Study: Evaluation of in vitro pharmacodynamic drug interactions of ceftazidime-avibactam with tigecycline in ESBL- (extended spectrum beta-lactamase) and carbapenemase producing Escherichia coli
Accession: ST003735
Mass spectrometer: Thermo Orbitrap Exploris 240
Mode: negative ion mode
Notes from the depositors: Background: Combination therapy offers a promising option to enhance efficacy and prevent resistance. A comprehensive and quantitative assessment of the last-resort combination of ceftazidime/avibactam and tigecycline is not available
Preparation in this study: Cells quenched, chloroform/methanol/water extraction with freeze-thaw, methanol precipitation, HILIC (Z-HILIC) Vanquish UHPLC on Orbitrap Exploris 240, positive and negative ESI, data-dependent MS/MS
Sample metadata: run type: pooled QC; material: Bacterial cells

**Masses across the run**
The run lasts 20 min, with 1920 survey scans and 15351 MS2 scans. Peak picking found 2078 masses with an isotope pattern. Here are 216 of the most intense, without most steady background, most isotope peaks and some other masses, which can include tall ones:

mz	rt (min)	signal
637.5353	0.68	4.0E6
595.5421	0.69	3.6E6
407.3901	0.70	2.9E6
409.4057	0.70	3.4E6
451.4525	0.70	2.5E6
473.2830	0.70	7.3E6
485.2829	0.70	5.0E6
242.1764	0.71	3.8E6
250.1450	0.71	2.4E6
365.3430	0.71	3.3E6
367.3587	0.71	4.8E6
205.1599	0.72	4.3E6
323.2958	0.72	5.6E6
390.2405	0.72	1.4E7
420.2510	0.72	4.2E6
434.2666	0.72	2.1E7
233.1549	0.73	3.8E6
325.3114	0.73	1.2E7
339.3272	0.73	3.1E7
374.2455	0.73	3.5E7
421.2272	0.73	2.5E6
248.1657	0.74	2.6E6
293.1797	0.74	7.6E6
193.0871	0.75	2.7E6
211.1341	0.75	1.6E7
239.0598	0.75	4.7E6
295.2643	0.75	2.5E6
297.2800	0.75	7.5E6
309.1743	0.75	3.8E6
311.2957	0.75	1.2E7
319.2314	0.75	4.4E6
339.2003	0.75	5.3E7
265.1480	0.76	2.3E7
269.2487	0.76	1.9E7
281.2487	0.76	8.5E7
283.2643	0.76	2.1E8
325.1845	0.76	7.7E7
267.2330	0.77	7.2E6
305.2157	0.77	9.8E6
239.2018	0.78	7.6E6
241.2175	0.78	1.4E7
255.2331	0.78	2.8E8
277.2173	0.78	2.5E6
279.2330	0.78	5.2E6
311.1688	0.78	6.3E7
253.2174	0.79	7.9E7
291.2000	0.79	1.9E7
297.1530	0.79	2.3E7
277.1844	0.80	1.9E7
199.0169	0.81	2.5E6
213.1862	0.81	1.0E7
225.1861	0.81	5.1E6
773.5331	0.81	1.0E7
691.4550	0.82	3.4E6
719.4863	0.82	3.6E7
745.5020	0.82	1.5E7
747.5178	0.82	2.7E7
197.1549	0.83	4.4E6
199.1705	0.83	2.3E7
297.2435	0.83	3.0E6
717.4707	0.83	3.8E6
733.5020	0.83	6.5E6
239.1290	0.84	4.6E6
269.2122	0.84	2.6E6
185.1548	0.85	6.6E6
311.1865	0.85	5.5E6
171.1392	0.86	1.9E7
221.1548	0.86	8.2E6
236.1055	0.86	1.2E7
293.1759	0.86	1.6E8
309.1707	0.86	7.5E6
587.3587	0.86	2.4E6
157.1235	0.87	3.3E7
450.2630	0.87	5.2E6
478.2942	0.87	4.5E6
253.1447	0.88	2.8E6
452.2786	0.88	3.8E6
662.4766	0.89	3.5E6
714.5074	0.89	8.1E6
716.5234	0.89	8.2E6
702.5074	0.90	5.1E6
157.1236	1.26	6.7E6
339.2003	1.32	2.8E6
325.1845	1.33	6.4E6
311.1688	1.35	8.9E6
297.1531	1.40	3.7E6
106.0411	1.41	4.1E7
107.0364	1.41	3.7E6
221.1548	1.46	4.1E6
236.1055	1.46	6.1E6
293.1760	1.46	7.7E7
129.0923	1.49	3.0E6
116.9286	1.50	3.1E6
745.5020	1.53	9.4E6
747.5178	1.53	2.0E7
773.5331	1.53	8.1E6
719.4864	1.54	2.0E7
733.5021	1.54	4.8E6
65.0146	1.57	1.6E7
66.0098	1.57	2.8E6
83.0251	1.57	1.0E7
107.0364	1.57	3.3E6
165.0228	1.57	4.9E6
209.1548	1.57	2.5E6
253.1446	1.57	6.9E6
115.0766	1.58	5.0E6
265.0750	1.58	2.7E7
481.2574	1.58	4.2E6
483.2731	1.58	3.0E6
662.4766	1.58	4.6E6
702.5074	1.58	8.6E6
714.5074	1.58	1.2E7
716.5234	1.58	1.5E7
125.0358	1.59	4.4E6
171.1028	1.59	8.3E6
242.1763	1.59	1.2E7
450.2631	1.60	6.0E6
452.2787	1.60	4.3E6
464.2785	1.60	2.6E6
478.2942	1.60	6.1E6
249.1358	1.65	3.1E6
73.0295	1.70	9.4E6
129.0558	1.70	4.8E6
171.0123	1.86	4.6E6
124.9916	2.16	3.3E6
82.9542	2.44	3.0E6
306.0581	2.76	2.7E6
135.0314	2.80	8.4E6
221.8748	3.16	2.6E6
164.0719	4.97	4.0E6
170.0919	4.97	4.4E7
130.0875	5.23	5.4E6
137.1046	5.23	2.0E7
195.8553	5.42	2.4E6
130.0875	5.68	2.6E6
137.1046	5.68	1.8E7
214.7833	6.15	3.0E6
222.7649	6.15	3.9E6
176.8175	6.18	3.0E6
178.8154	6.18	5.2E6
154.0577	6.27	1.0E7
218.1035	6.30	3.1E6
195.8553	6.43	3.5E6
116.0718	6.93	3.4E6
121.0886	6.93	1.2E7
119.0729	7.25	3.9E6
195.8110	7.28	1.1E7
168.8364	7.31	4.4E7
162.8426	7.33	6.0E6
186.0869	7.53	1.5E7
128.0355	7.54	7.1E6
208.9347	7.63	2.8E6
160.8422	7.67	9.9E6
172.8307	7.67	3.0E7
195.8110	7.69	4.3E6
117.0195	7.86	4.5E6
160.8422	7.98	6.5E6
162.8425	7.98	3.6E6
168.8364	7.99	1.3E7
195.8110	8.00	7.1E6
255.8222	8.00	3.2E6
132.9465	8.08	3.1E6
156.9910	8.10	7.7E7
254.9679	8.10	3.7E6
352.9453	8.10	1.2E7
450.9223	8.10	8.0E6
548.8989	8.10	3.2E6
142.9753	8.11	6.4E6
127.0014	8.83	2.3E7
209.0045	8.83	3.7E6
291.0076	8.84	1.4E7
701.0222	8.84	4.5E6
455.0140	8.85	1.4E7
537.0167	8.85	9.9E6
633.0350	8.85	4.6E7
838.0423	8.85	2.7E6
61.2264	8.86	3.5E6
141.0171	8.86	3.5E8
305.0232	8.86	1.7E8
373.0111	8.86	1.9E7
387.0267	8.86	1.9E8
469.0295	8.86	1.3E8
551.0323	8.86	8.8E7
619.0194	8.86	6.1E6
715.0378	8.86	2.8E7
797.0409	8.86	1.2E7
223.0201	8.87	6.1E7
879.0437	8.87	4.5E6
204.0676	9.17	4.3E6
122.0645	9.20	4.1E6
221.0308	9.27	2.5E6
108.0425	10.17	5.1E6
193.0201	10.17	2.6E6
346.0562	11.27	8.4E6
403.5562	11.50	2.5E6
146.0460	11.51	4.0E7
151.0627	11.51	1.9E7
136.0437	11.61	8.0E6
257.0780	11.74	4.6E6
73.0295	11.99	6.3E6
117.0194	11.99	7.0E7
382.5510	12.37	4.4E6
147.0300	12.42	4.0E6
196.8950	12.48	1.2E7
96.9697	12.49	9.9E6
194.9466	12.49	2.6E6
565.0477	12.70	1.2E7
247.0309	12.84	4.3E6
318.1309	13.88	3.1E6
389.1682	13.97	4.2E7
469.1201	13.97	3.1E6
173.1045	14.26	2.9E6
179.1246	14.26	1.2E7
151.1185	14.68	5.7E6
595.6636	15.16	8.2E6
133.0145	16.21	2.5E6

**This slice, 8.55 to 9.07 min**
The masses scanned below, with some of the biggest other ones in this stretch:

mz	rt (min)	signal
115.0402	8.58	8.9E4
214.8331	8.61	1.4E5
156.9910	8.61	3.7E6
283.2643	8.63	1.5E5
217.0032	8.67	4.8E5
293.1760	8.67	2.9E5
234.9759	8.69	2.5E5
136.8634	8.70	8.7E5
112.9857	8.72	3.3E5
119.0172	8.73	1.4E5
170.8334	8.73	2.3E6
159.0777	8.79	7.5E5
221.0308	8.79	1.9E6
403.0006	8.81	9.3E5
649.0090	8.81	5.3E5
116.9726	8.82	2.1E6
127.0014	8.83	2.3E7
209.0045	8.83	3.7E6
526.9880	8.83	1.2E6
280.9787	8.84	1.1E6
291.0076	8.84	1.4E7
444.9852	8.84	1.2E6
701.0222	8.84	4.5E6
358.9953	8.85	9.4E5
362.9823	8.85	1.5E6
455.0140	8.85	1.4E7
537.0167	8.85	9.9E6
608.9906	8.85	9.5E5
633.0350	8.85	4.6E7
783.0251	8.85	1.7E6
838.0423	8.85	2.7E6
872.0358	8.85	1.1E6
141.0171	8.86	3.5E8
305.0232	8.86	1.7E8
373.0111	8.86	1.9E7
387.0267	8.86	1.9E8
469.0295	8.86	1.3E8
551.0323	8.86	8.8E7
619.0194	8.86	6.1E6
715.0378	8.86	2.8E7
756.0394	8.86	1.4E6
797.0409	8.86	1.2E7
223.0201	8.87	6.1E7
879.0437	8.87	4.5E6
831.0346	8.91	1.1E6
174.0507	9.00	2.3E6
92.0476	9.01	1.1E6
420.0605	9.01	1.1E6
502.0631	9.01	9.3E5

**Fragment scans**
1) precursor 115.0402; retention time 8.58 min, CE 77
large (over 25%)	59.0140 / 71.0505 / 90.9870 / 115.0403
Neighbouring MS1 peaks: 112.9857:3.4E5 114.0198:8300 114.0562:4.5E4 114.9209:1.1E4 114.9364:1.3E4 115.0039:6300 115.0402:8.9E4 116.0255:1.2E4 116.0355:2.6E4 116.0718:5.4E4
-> Ion C5H7O3-, likely [M-H]- of C5H8O3; structure open. Confidence 0.91.
Possible structures for C5H8O3 [M-H]- (probability): 5-oxopentanoate, O=CCCCC(=O)O 33%; 4-hydroxypent-2-enoic acid, CC(O)C=CC(=O)O 14%; alpha-Ketoisovaleric acid, CC(C)C(=O)C(=O)O 5%; other 48%
Peak assignments: m/z 59.0140 C2H3O2-; m/z 71.0505 C4H7O-; m/z 115.0403 C5H7O3- (precursor)

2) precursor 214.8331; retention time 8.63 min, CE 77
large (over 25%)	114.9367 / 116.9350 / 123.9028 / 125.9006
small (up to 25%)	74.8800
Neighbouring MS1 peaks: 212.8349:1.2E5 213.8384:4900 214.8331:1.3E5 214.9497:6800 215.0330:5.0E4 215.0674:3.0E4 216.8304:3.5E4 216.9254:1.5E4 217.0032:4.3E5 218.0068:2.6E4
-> Reads as inorganic or metal-containing ion. Confidence 0.80.

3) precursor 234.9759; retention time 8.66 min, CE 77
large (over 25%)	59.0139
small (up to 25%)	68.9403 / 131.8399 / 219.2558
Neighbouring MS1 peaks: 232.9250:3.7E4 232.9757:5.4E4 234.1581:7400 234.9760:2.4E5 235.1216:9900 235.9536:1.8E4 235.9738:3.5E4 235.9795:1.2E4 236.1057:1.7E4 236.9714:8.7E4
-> Reads as inorganic or metal-containing ion. This scan alone may not settle the call. Confidence 0.78.

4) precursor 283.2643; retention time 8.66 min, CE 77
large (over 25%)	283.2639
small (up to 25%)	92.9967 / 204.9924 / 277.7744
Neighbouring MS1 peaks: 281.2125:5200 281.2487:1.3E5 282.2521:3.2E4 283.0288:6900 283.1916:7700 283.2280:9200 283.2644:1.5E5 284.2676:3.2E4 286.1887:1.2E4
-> Best ion formula, uncertain: C18H35O2-.

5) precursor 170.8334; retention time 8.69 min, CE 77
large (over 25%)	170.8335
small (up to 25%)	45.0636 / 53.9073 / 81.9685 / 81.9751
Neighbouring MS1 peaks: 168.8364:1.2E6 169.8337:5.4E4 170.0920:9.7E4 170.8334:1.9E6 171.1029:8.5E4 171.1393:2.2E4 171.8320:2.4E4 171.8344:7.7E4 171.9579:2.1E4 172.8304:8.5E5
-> Reads as inorganic or metal-containing ion. Confidence 0.65.

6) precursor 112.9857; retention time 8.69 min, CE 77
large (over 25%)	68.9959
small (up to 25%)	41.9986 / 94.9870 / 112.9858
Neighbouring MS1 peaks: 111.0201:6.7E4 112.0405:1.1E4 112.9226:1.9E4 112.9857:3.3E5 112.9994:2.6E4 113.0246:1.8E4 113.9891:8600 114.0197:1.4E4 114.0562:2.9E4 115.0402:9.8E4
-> [M-H]- of C2HF3O2; best candidate, uncertain: Trifluoroacetic acid, O=C(O)C(F)(F)F. Confidence 0.51. Likely class: Carboxylic acids and derivatives.
Possible structures for C2HF3O2 [M-H]- (probability): Trifluoroacetic acid, O=C(O)C(F)(F)F 51%; 2,2-difluoro-2-hydroxyacetyl fluoride, O=C(F)C(O)(F)F 11%; difluoromethyl carbonofluoridate, O=C(F)OC(F)F 5%; other 33%
Peak assignments: m/z 68.9959 CF3-; m/z 112.9858 C2F3O2- (precursor)

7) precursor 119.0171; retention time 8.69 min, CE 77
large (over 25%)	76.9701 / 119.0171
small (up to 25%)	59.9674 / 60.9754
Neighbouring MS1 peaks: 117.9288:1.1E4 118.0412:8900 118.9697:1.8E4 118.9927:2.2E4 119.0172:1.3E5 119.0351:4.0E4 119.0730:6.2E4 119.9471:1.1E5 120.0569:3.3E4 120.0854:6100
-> Best ion formula, uncertain: C4H7O2S-. Confidence 0.51. Likely class: Sulfonyls. The spectrum may be mixed.
Peak assignments: m/z 60.9754 CHOS-; m/z 76.9701 CHO2S-; m/z 119.0171 C4H7O2S- (precursor)

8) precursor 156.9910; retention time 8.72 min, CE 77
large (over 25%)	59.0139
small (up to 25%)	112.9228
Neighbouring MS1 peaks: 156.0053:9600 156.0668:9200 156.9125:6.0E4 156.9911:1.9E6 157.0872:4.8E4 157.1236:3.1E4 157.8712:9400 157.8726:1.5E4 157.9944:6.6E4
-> Precursor loses H3PO4 to 59.0139. No confident formula. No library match.

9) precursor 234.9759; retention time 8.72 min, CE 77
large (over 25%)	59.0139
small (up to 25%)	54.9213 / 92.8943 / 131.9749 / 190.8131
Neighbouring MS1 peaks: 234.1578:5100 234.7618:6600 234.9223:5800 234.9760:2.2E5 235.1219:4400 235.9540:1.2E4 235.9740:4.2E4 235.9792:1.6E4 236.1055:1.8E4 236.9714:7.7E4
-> Reads as inorganic or metal-containing ion. This scan alone may not settle the call. Confidence 0.78.

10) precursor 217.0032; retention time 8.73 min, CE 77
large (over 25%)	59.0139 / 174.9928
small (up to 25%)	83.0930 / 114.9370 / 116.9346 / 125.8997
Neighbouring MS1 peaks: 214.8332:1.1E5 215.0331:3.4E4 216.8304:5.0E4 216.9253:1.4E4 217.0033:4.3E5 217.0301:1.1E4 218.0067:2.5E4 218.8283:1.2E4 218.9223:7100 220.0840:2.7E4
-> Precursor loses C2H2O to 174.9928. Ranked ion formulas (unconfirmed): C4H11O6P2- 0.22; C5H5N4O4S- 0.09. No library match.

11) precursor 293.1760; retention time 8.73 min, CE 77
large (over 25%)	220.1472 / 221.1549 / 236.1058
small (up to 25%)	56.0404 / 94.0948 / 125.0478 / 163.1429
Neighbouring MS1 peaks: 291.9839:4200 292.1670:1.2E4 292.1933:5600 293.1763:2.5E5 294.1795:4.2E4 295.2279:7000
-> Ranked ion formulas (unconfirmed): C17H25O4- 0.86. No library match.

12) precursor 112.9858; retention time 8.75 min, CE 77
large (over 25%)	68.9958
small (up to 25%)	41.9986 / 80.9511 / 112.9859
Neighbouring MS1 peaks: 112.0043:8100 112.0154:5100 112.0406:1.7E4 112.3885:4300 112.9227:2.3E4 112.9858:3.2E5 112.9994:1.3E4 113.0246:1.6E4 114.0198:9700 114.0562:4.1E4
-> [M-H]- of C2HF3O2; best candidate, uncertain: Trifluoroacetic acid, O=C(O)C(F)(F)F. Confidence 0.55. Likely class: Carboxylic acids and derivatives.
Possible structures for C2HF3O2 [M-H]- (probability): Trifluoroacetic acid, O=C(O)C(F)(F)F 55%; 2,2-difluoro-2-hydroxyacetyl fluoride, O=C(F)C(O)(F)F 10%; 3,3,4-trifluorodioxetane, FC1OOC1(F)F 4%; other 31%
Peak assignments: m/z 68.9958 CF3-; m/z 112.9859 C2F3O2- (precursor)

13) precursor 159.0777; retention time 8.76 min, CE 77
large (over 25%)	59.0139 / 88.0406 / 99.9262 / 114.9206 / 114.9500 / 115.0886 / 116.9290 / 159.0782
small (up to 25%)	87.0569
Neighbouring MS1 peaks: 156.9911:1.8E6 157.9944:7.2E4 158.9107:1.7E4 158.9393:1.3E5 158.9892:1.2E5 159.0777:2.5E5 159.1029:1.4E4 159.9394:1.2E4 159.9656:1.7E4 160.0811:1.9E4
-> Likely alanyl-L-alanine, CC(N)C(=O)NC(C)C(=O)O or a close isomer (C6H12N2O3, [M-H]-). Confidence 0.81. Likely class: Carboxylic acids and derivatives. This scan alone may not settle the call. The spectrum may be mixed.
Peak assignments: m/z 59.0139 C2H3O2-; m/z 87.0569 C3H7N2O-; m/z 88.0406 C3H6NO2-; m/z 115.0886 C5H11N2O-; m/z 159.0782 C6H11N2O3- (precursor)

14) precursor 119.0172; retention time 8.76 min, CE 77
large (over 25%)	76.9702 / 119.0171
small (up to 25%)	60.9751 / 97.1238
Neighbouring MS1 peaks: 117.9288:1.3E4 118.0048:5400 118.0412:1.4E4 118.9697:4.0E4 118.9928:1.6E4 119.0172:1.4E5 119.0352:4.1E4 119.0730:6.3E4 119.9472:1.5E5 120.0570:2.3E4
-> Ion C4H7O2S-, likely [M-H]- of C4H8O2S; structure open. Confidence 0.72. The spectrum may be mixed.
Possible structures for C4H8O2S [M-H]- (probability): Allyl methyl sulfone, C=CCS(C)(=O)=O 12%; other 88%
Peak assignments: m/z 60.9751 CHOS-; m/z 76.9702 CHO2S-; m/z 119.0171 C4H7O2S- (precursor)

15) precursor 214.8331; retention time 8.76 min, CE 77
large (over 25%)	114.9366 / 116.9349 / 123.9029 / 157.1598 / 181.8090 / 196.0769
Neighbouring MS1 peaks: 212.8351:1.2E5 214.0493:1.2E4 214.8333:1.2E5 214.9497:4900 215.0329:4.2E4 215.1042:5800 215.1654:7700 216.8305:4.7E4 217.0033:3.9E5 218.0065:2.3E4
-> Reads as inorganic or metal-containing ion. Confidence 0.80.

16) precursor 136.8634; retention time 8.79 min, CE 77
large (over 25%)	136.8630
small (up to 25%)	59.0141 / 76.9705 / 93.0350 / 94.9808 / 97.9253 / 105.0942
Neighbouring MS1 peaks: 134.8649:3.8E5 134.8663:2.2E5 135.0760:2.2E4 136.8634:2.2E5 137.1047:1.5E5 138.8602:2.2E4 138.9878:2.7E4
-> Reads as inorganic or metal-containing ion. This scan alone may not settle the call. Confidence 0.78.

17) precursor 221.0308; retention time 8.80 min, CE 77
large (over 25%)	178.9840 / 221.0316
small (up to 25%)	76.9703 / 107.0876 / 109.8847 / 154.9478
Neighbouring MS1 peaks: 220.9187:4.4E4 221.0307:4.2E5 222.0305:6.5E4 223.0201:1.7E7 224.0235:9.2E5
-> Reads as inorganic or metal-containing ion. Confidence 0.80.

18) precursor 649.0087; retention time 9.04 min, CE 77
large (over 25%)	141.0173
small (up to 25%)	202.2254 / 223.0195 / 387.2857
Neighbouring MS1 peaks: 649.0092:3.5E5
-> Probably not a sample metabolite as such: salt cluster ion, C14H24O18PNa6-. This scan alone may not settle the call. Confidence 0.76.

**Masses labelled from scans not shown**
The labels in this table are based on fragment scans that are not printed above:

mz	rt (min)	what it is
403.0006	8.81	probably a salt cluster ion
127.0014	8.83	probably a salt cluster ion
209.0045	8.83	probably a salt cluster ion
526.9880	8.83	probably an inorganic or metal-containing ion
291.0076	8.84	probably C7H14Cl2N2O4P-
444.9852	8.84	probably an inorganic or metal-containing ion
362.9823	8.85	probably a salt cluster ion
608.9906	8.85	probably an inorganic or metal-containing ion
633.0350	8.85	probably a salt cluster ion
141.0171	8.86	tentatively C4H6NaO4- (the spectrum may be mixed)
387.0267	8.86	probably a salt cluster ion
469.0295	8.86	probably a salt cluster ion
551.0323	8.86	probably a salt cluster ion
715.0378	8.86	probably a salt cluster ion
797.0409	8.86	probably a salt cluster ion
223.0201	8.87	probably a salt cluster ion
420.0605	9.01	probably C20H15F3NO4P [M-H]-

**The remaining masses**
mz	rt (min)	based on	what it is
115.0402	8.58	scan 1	probably C5H8O3 [M-H]-
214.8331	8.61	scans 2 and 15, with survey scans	probably an isotope peak of 212.8349
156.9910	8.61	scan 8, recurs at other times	unknown (perhaps background, or a peak's tail)
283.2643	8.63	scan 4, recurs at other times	tentatively C18H35O2- (perhaps background, or a peak's tail)
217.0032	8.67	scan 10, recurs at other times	unknown (perhaps background, or a peak's tail)
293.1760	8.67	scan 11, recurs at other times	unknown (perhaps background, or a peak's tail)
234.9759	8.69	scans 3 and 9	probably an inorganic or metal-containing ion
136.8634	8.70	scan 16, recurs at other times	probably an inorganic or metal-containing ion (perhaps background, or a peak's tail)
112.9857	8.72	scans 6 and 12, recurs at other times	tentatively Trifluoroacetic acid, C2HF3O2 [M-H]-, usually a lab contaminant (perhaps background, or a peak's tail)
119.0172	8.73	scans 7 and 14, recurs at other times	probably C4H8O2S [M-H]- (the spectrum may be mixed) (perhaps background, or a peak's tail)
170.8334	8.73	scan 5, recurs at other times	probably an inorganic or metal-containing ion (perhaps background, or a peak's tail)
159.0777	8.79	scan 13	likely alanyl-L-alanine or an isomer, C6H12N2O3 [M-H]- (the spectrum may be mixed)
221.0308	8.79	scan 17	probably an inorganic or metal-containing ion
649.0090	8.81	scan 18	probably a salt cluster ion
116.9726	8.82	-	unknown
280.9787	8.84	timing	probably [M+Cl]- of the molecule that gives 291.0076 (C6H13Cl2N2O2P)
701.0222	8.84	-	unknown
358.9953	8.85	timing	probably [M+HCOO+HCOONa]- of the molecule that gives 291.0076 (C6H13Cl2N2O2P)
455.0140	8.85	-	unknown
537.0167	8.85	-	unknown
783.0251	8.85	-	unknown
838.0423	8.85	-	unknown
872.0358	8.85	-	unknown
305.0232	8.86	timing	probably [M+CH3COO]- of the molecule that gives 291.0076 (C6H13Cl2N2O2P)
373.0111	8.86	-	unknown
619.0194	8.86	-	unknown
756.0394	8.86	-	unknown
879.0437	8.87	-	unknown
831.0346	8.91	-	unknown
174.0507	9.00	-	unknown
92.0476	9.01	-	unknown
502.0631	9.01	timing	probably [M-H+CH3COONa]- of the molecule that gives 420.0605 (C20H15F3NO4P)

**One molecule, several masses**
- At 8.84 min, 4 masses probably come from one molecule, C6H13Cl2N2O2P: 291.0076 [M+HCOO]-, 305.0232 [M+CH3COO]-, 280.9787 [M+Cl]- and 358.9953 [M+HCOO+HCOONa]-.
- At 9.01 min, 2 masses probably come from one molecule, C20H15F3NO4P: 420.0605 [M-H]- and 502.0631 [M-H+CH3COONa]-.